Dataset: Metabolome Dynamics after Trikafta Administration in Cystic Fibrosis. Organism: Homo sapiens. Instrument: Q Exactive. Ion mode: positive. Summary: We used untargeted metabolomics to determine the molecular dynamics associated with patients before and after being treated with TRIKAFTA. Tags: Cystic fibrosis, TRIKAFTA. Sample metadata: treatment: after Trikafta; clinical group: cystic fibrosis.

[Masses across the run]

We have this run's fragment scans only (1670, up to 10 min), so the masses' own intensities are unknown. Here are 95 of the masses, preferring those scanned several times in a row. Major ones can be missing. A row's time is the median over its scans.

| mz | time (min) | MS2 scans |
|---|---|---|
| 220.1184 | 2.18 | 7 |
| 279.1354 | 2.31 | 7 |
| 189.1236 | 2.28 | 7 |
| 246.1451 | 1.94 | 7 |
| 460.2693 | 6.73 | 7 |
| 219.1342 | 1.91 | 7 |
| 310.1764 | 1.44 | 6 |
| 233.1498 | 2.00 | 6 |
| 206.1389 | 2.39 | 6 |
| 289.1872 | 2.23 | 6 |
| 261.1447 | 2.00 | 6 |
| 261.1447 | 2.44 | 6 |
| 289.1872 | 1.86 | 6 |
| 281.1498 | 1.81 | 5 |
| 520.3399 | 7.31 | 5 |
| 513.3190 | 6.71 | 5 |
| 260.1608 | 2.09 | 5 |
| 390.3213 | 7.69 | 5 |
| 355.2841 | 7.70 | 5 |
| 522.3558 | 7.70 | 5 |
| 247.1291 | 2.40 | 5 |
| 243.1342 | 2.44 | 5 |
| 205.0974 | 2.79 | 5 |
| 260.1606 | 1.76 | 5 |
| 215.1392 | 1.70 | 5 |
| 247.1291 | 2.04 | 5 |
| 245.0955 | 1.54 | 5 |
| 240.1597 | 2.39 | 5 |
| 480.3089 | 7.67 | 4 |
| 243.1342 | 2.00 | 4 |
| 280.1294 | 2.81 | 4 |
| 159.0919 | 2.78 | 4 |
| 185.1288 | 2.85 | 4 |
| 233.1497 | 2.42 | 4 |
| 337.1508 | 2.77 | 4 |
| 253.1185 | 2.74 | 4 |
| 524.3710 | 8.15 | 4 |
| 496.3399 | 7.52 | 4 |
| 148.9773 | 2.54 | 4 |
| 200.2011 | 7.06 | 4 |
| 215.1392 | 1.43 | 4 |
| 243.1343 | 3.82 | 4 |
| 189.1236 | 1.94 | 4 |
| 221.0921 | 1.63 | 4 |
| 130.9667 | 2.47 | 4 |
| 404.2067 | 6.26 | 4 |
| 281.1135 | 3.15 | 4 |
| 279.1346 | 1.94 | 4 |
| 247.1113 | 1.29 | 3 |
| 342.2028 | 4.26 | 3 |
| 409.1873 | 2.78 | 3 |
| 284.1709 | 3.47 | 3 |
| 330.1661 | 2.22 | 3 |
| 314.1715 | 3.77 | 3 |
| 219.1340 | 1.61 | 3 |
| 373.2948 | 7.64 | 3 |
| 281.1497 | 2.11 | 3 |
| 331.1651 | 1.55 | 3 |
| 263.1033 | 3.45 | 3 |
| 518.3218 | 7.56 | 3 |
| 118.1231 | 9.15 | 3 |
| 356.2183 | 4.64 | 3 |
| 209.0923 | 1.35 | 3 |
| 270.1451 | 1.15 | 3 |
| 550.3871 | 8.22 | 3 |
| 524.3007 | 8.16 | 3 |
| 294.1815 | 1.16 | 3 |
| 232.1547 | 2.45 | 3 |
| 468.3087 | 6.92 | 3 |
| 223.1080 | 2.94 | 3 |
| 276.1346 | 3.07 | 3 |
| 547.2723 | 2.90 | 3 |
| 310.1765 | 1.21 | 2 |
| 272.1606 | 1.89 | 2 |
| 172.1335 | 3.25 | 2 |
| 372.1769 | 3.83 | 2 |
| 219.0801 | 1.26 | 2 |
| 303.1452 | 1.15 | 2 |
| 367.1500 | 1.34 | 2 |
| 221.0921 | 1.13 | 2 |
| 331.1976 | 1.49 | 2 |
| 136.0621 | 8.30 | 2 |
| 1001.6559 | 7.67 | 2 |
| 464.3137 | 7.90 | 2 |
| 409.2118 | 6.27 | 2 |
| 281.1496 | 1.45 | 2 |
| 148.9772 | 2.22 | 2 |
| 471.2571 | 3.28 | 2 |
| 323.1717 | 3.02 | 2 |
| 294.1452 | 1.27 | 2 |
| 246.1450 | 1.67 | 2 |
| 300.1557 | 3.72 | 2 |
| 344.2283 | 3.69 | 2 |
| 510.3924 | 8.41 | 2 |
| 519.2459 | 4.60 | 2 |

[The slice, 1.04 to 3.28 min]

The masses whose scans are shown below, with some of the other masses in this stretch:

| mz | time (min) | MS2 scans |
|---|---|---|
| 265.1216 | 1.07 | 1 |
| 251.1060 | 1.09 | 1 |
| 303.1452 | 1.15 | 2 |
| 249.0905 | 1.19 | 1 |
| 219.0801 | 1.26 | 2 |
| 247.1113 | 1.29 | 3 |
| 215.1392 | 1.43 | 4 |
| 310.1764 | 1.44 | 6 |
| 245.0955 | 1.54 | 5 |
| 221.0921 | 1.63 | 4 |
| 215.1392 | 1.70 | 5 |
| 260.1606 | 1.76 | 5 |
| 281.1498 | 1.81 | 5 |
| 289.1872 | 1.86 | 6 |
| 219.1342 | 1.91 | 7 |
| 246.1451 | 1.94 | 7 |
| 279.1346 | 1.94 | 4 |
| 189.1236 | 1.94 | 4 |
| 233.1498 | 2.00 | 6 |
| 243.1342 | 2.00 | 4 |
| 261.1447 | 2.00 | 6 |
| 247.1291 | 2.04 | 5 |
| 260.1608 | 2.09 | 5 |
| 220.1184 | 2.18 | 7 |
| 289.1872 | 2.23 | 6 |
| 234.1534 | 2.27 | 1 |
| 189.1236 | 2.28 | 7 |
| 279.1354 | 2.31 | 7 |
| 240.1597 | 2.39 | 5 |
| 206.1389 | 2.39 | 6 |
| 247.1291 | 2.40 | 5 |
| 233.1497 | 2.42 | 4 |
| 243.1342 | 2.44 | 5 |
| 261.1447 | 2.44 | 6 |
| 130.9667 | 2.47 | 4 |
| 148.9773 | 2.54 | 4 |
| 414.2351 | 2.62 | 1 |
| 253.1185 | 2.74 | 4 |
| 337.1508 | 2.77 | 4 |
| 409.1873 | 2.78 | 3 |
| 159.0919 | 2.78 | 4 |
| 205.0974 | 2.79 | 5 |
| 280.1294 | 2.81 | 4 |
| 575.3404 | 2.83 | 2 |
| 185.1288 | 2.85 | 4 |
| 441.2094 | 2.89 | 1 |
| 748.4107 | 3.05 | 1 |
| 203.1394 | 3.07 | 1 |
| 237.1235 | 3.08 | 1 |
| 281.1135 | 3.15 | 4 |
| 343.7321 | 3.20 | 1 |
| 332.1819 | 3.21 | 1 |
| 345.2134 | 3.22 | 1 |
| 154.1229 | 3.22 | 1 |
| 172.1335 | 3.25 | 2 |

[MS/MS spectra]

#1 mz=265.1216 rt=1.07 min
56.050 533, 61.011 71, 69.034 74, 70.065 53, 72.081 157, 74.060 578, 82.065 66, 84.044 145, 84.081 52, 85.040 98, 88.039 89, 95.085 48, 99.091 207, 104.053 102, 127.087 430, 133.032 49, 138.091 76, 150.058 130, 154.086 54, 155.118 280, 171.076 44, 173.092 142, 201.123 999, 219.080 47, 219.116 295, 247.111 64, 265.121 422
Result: Likely formula C10H20N2O4S ([M+H]+, ion C10H21N2O4S+). Estimated probability 0.99. Class: Carboxylic acids and derivatives.
Chance of each structure for C10H20N2O4S [M+H]+:
CC(C)C(NC(=O)C(N)CCS(C)=O)C(=O)O (in silico), p=0.08
CC(C)C(N)C(=O)NC(CC[S+](C)[O-])C(=O)O, p=0.03
none of these, p=0.89
Fragment ions:
m/z 56.050 C3H6N+
m/z 61.011 C2H5S+
m/z 69.034 C4H5O+
m/z 70.065 C4H8N+
m/z 72.081 C4H10N+
m/z 74.060 C3H8NO+
m/z 82.065 C5H8N+
m/z 84.044 C4H6NO+
m/z 84.081 C5H10N+
m/z 85.040 C3H5N2O+
m/z 88.039 C3H6NO2+
m/z 95.085 C7H11+
m/z 99.091 C5H11N2+
m/z 104.053 C4H10NS+
m/z 127.087 C6H11N2O+
m/z 133.032 C5H9O2S+
m/z 138.091 C8H12NO+
m/z 150.058 C5H12NO2S+
m/z 154.086 C8H12NO2+
m/z 155.118 C8H15N2O+
m/z 171.076 C7H11N2O3+
m/z 173.092 C7H13N2O3+
m/z 201.123 C9H17N2O3+
m/z 219.080 C8H15N2O3S+
m/z 219.116 C9H19N2O2S+
m/z 247.111 C10H19N2O3S+
m/z 265.121 precursor

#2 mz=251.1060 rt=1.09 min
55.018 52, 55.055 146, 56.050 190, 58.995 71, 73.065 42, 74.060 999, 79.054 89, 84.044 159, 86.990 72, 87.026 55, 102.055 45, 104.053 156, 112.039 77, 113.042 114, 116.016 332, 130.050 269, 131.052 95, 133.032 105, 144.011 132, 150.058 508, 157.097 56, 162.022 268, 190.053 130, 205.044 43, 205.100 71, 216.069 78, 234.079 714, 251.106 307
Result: Likely formula C9H18N2O4S ([M+H]+, ion C9H19N2O4S+). Estimated probability 0.99. Class: Carboxylic acids and derivatives.
Chance of each structure for C9H18N2O4S [M+H]+:
Thr-Met, CSCCC(NC(=O)C(N)C(C)O)C(=O)O, p=0.31
none of these, p=0.69
Fragment ions:
m/z 55.018 C3H3O+
m/z 55.055 C4H7+
m/z 56.050 C3H6N+
m/z 58.995 C2H3S+
m/z 73.065 C4H9O+
m/z 74.060 C3H8NO+
m/z 79.054 C6H7+
m/z 84.044 C4H6NO+
m/z 86.990 C3H3OS+
m/z 87.026 C4H7S+
m/z 102.055 C4H8NO2+
m/z 104.053 C4H10NS+
m/z 112.039 C5H6NO2+
m/z 113.042 C6H9S+
m/z 116.016 C4H6NOS+
m/z 130.050 C5H8NO3+
m/z 133.032 C5H9O2S+
m/z 150.058 C5H12NO2S+
m/z 157.097 C7H13N2O2+
m/z 162.022 C5H8NO3S+
m/z 190.053 C7H12NO3S+
m/z 205.100 C8H17N2O2S+
m/z 216.069 C9H14NO3S+
m/z 234.079 C9H16NO4S+
m/z 251.106 precursor

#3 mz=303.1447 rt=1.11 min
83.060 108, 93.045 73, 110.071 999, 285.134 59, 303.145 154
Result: Tentatively Histidinyl-Phenylalanine, NC(Cc1cnc[nH]1)C(=O)NC(Cc1ccccc1)C(=O)O or a related isomer (C15H18N4O3, [M+H]+). Estimated probability 0.52. Class: Carboxylic acids and derivatives.
Chance of each structure for C15H18N4O3 [M+H]+:
Histidinyl-Phenylalanine, NC(Cc1cnc[nH]1)C(=O)NC(Cc1ccccc1)C(=O)O, p=0.34
Phe-his, NC(Cc1ccccc1)C(=O)NC(Cc1cnc[nH]1)C(=O)O, p=0.05
none of these, p=0.61
Fragment ions:
m/z 83.060 C4H7N2+
m/z 93.045 C5H5N2+
m/z 110.071 C5H8N3+
m/z 285.134 C15H17N4O2+
m/z 303.145 precursor

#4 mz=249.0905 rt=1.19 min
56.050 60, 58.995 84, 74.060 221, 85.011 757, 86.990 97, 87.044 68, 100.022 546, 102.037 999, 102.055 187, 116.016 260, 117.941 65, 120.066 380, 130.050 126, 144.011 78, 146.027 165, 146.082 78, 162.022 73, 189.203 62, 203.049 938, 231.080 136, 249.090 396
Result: Likely formula C9H16N2O4S ([M+H]+, ion C9H17N2O4S+). Estimated probability 0.98. Class: Carboxylic acids and derivatives.
Chance of each structure for C9H16N2O4S [M+H]+:
CC1NC(C(=O)NC(C(=O)O)C(C)O)CS1 (in silico), p=0.17
none of these, p=0.83
Fragment ions:
m/z 56.050 C3H6N+
m/z 58.995 C2H3S+
m/z 74.060 C3H8NO+
m/z 85.011 C4H5S+
m/z 86.990 C3H3OS+
m/z 87.044 C4H7O2+
m/z 100.022 C4H6NS+
m/z 102.037 C4H8NS+
m/z 102.055 C4H8NO2+
m/z 116.016 C4H6NOS+
m/z 120.066 C4H10NO3+
m/z 130.050 C5H8NO3+
m/z 144.011 C5H6NO2S+
m/z 146.027 C5H8NO2S+
m/z 146.082 C6H12NO3+
m/z 162.022 C5H8NO3S+
m/z 203.049 C7H11N2O3S+
m/z 231.080 C9H15N2O3S+
m/z 249.090 precursor

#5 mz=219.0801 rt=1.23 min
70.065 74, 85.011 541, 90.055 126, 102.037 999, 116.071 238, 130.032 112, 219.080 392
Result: The ion is C8H15N2O3S+. Estimated probability 0.99. Class: Carboxylic acids and derivatives.
Fragment ions:
m/z 70.065 C4H8N+
m/z 85.011 C4H5S+
m/z 90.055 C3H8NO2+
m/z 102.037 C4H8NS+
m/z 116.071 C5H10NO2+
m/z 130.032 C5H8NOS+
m/z 219.080 precursor

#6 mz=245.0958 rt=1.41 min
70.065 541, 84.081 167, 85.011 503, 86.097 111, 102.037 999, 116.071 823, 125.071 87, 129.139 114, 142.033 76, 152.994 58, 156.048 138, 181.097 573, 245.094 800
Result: Likely formula C10H16N2O3S ([M+H]+, ion C10H17N2O3S+). Estimated probability 0.98. Class: Carboxylic acids and derivatives.
Chance of each structure for C10H16N2O3S [M+H]+:
CC1NC(C(=O)N2CCCC2C(=O)O)CS1 (in silico), p=0.12
C=CSCC(N)C(=O)N1CCCC1C(=O)O (in silico), p=0.03
none of these, p=0.85
Fragment ions:
m/z 70.065 C4H8N+
m/z 84.081 C5H10N+
m/z 85.011 C4H5S+
m/z 86.097 C5H12N+
m/z 102.037 C4H8NS+
m/z 116.071 C5H10NO2+
m/z 125.071 C6H9N2O+
m/z 129.139 C7H17N2+
m/z 142.033 C6H8NOS+
m/z 156.048 C7H10NOS+
m/z 181.097 C9H13N2O2+
m/z 245.094 precursor

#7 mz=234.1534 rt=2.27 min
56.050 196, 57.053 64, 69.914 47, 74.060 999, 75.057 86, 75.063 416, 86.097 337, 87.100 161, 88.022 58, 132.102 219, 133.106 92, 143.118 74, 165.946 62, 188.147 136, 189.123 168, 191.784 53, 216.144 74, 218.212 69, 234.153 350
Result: Tentatively Ile-Thr, CCC(C)C(N)C(=O)NC(C(=O)O)C(C)O or a related isomer (C10H20N2O4, [M+H]+). Estimated probability 0.50. Class: Carboxylic acids and derivatives. What was isolated is the M+1 isotope of that ion.

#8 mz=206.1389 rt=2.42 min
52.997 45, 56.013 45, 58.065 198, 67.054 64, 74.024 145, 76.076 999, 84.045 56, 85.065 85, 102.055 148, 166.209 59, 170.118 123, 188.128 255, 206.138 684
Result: Level 2: Dexpanthenol | C9H19NO4 | [M+H]+ | CC(C)(CO)C(O)C(=O)NCCCO.
Fragment ions:
m/z 56.013 C2H2NO+
m/z 58.065 C3H8N+
m/z 67.054 C5H7+
m/z 74.024 C2H4NO2+
m/z 76.076 C3H10NO+
m/z 84.045 C4H6NO+
m/z 85.065 C5H9O+
m/z 102.055 C4H8NO2+ (piece *C(=O)NCCCO)
m/z 170.118 C9H16NO2+
m/z 188.128 C9H18NO3+
m/z 206.138 precursor

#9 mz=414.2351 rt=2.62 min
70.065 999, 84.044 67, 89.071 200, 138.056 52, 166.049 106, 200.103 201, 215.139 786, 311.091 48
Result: Likely formula C18H31N5O6 ([M+H]+, ion C18H32N5O6+). Estimated probability 0.99. Class: Polypeptides.
Chance of each structure for C18H31N5O6 [M+H]+:
CC(N)C(=O)NC(CCC(N)=O)C(=O)N1CCCC1C(=O)NC(C(=O)O)C(C)C (in silico), p=0.19
none of these, p=0.81
Fragment ions:
m/z 70.065 C4H8N+
m/z 84.044 C4H6NO+
m/z 89.071 C3H9N2O+
m/z 138.056 C7H8NO2+
m/z 166.049 C8H8NO3+
m/z 200.103 C8H14N3O3+
m/z 215.139 C10H19N2O3+

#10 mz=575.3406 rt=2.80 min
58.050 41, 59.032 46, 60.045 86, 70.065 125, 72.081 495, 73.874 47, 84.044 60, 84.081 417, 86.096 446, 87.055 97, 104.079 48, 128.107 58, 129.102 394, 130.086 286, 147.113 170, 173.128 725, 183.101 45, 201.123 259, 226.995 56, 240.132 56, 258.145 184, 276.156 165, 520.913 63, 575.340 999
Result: Likely formula C25H46N6O9 ([M+H]+, ion C25H47N6O9+). Estimated probability 0.95. Class: Carboxylic acids and derivatives.
Fragment ions:
m/z 60.045 C2H6NO+
m/z 70.065 C4H8N+
m/z 72.081 C4H10N+
m/z 84.044 C4H6NO+
m/z 84.081 C5H10N+
m/z 86.096 C5H12N+
m/z 87.055 C3H7N2O+
m/z 128.107 C7H14NO+
m/z 129.102 C6H13N2O+
m/z 130.086 C6H12NO2+
m/z 147.113 C6H15N2O2+
m/z 173.128 C8H17N2O2+
m/z 201.123 C9H17N2O3+
m/z 258.145 C11H20N3O4+
m/z 276.156 C11H22N3O5+
m/z 575.340 precursor

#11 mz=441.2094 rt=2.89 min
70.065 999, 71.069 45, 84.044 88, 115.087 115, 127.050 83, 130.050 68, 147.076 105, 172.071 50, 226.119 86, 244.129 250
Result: Likely formula C18H28N6O7 ([M+H]+, ion C18H29N6O7+). Estimated probability 0.88. Class: Polypeptides.
Fragment ions:
m/z 70.065 C4H8N+
m/z 84.044 C4H6NO+
m/z 115.087 C5H11N2O+
m/z 127.050 C5H7N2O2+
m/z 130.050 C5H8NO3+
m/z 147.076 C5H11N2O3+
m/z 172.071 C6H10N3O3+
m/z 226.119 C10H16N3O3+
m/z 244.129 C10H18N3O4+

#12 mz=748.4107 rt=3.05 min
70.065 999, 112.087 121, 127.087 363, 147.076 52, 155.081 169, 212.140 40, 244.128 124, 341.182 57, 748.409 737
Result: The ion is C33H54N11O9+. Estimated probability 0.94.
Fragment ions:
m/z 70.065 C4H8N+
m/z 112.087 C5H10N3+
m/z 127.087 C6H11N2O+
m/z 147.076 C5H11N2O3+
m/z 155.081 C7H11N2O2+
m/z 212.140 C10H18N3O2+
m/z 244.128 C8H16N6O3+•
m/z 748.409 precursor

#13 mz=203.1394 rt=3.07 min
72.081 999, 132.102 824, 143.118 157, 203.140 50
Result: The ion is C9H19N2O3+. Estimated probability 1.00. Class: Carboxylic acids and derivatives.
Fragment ions:
m/z 72.081 C4H10N+
m/z 132.102 C6H14NO2+
m/z 143.118 C7H15N2O+
m/z 203.140 precursor

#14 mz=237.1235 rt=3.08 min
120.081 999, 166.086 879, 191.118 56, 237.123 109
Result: Likely formula C12H16N2O3 ([M+H]+, ion C12H17N2O3+). Estimated probability 1.00.
Chance of each structure for C12H16N2O3 [M+H]+:
Ala-phe, CC(N)C(=O)NC(Cc1ccccc1)C(=O)O, p=0.31
none of these, p=0.69
Fragment ions:
m/z 120.081 C8H10N+
m/z 166.086 C9H12NO2+
m/z 191.118 C11H15N2O+
m/z 237.123 precursor

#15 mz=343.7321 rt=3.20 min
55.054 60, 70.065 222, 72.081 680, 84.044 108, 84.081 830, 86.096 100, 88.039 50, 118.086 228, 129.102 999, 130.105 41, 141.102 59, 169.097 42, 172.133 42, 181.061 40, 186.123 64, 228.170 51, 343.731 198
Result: By mass alone: 141.102 C7H13N2O+, 129.102 C6H13N2O+, 118.086 C5H12NO2+, 86.096 C5H12N+, 84.081 C5H10N+, 84.044 C4H6NO+, 72.081 C4H10N+, 70.065 C4H8N+, 55.054 C4H7+.

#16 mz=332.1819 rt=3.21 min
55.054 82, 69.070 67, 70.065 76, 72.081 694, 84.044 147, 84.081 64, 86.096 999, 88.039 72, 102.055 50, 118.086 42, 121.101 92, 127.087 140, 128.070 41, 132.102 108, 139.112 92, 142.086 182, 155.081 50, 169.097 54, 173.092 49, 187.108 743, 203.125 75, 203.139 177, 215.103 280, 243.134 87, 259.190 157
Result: Likely formula C14H25N3O6 ([M+H]+, ion C14H26N3O6+). Estimated probability 0.97.
Fragment ions:
m/z 55.054 C4H7+
m/z 69.070 C5H9+
m/z 70.065 C4H8N+
m/z 72.081 C4H10N+
m/z 84.044 C4H6NO+
m/z 84.081 C5H10N+
m/z 86.096 C5H12N+
m/z 88.039 C3H6NO2+
m/z 102.055 C4H8NO2+
m/z 118.086 C5H12NO2+
m/z 121.101 C9H13+
m/z 127.087 C6H11N2O+
m/z 128.070 C6H10NO2+
m/z 132.102 C6H14NO2+
m/z 139.112 C9H15O+
m/z 142.086 C7H12NO2+
m/z 155.081 C7H11N2O2+
m/z 169.097 C8H13N2O2+
m/z 173.092 C7H13N2O3+
m/z 187.108 C8H15N2O3+
m/z 203.139 C9H19N2O3+
m/z 215.103 C9H15N2O4+
m/z 243.134 C11H19N2O4+

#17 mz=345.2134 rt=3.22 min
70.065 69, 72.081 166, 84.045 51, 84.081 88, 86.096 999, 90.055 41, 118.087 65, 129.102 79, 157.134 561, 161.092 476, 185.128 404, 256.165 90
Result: Likely formula C15H28N4O5 ([M+H]+, ion C15H29N4O5+). Estimated probability 1.00. Class: Polypeptides.
Chance of each structure for C15H28N4O5 [M+H]+:
CC(C)CC(N)C(=O)NC(C)C(=O)NC(C)C(=O)NC(C)C(=O)O, p=0.09
CCC(C)C(NC(=O)C(C)N)C(=O)NC(C)C(=O)NC(C)C(=O)O (in silico), p=0.06
CC(C)CC(NC(=O)C(C)N)C(=O)NC(C)C(=O)NC(C)C(=O)O (in silico), p=0.06
none of these, p=0.79
Fragment ions:
m/z 70.065 C4H8N+
m/z 72.081 C4H10N+
m/z 84.045 C4H6NO+
m/z 84.081 C5H10N+
m/z 86.096 C5H12N+
m/z 90.055 C3H8NO2+
m/z 118.087 C5H12NO2+
m/z 129.102 C6H13N2O+
m/z 157.134 C8H17N2O+
m/z 161.092 C6H13N2O3+
m/z 185.128 C9H17N2O2+
m/z 256.165 C12H22N3O3+

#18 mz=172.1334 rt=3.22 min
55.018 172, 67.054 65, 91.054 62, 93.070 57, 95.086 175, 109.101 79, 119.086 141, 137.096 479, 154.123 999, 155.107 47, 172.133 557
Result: C9H17NO2, seen as [M+H]+. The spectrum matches gabapentin, NCC1(CC(=O)O)CCCCC1 (MSI level 2). Class: Organic acids and derivatives / Carboxylic acids and derivatives.
Fragment ions:
m/z 55.018 C3H3O+
m/z 67.054 C5H7+
m/z 91.054 C7H7+
m/z 93.070 C7H9+
m/z 95.086 C7H11+
m/z 109.101 C8H13+
m/z 119.086 C9H11+
m/z 137.096 C9H13O+
m/z 154.123 C9H16NO+
m/z 155.107 C9H15O2+
m/z 172.133 precursor

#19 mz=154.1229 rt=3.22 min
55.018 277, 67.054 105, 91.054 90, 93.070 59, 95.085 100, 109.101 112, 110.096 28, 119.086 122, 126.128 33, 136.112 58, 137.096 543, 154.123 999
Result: Elutes with scan 18, and together they fit one molecule, C9H17NO2, as [M+H]+ there and [M+H-H2O]+ here. The ion is then C9H16NO+.
Fragment ions:
m/z 55.018 C3H3O+
m/z 67.054 C5H7+
m/z 91.054 C7H7+
m/z 93.070 C7H9+
m/z 95.085 C7H11+
m/z 109.101 C8H13+
m/z 110.096 C7H12N+
m/z 119.086 C9H11+
m/z 126.128 C8H16N+
m/z 136.112 C9H14N+
m/z 137.096 C9H13O+
m/z 154.123 precursor

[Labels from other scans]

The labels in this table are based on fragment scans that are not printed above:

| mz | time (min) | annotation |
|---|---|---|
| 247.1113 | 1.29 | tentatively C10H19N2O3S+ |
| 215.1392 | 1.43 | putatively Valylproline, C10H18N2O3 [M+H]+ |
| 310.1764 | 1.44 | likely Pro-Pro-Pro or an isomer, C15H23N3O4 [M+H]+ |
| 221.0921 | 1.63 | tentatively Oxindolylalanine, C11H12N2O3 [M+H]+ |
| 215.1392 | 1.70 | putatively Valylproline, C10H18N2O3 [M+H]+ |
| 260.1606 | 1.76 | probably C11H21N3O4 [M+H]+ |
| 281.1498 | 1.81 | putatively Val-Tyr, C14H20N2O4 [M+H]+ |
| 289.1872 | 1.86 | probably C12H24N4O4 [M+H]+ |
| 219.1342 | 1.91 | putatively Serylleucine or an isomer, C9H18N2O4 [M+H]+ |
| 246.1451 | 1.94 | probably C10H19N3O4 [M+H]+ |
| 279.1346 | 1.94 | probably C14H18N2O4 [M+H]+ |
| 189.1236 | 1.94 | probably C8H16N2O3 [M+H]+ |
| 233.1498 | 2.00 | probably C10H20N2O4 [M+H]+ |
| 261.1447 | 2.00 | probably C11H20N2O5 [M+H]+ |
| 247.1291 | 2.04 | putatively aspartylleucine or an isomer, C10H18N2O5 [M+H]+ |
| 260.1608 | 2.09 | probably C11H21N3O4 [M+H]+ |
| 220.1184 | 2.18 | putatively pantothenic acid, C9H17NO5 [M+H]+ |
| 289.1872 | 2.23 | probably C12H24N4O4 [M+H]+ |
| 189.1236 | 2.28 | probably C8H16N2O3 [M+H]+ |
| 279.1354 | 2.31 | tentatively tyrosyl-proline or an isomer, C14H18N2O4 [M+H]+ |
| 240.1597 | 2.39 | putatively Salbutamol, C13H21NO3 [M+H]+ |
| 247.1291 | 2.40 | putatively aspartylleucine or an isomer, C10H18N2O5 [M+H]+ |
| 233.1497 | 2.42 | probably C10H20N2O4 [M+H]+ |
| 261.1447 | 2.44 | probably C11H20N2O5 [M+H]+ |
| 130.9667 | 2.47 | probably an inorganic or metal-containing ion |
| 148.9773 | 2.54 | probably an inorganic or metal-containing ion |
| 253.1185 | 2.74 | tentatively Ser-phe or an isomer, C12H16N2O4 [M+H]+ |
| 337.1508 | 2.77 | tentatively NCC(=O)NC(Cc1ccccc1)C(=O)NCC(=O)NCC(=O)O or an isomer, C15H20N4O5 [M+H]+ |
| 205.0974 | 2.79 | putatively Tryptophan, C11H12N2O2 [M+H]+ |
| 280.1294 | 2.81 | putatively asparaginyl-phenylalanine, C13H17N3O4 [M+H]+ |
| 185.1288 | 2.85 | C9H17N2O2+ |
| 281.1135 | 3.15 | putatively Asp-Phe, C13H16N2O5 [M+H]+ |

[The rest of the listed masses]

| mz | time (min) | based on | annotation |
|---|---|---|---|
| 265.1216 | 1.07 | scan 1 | probably C10H20N2O4S [M+H]+ |
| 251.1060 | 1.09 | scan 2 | probably C9H18N2O4S [M+H]+ |
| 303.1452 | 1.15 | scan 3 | tentatively Histidinyl-Phenylalanine or an isomer, C15H18N4O3 [M+H]+ |
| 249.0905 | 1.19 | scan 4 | probably C9H16N2O4S [M+H]+ |
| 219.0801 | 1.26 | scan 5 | C8H15N2O3S+ |
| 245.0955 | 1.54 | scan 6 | probably C10H16N2O3S [M+H]+ |
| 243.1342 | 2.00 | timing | probably [M+H-H2O]+ of the molecule that gives 261.1447 (C11H20N2O5) |
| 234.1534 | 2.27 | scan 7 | perhaps an isotope peak of C10H21N2O4+ |
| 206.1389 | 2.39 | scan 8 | putatively Dexpanthenol, C9H19NO4 [M+H]+ |
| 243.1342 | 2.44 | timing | probably [M+H-H2O]+ of the molecule that gives 261.1447 (C11H20N2O5) |
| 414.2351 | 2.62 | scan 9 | probably C18H31N5O6 [M+H]+ |
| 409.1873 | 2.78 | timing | probably [2M+H]+ of the molecule that gives 205.0974 (putatively Tryptophan) |
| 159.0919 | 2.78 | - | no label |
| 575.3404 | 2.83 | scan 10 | probably C25H46N6O9 [M+H]+ |
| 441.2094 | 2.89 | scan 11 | probably C18H28N6O7 [M+H]+ |
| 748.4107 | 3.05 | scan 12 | C33H54N11O9+ |
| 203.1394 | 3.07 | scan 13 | C9H19N2O3+ |
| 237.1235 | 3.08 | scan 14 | probably C12H16N2O3 [M+H]+ |
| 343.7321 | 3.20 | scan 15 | no label |
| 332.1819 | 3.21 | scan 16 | probably C14H25N3O6 [M+H]+ |
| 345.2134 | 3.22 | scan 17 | probably C15H28N4O5 [M+H]+ |
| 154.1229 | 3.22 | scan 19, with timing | probably [M+H-H2O]+ of the molecule that gives 172.1335 (putatively gabapentin) |
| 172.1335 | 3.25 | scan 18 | putatively gabapentin, C9H17NO2 [M+H]+ |

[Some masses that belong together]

- At 2.00 min, 2 masses probably come from one molecule, C11H20N2O5: 261.1447 [M+H]+ and 243.1342 [M+H-H2O]+.
- At 2.44 min, 2 masses probably come from one molecule, C11H20N2O5: 261.1447 [M+H]+ and 243.1342 [M+H-H2O]+.
- At 2.79 min, 2 masses probably come from one molecule, putatively Tryptophan (C11H12N2O2): 205.0974 [M+H]+ and 409.1873 [2M+H]+.
- At 3.25 min, 2 masses probably come from one molecule, putatively gabapentin (C9H17NO2): 172.1335 [M+H]+ and 154.1229 [M+H-H2O]+.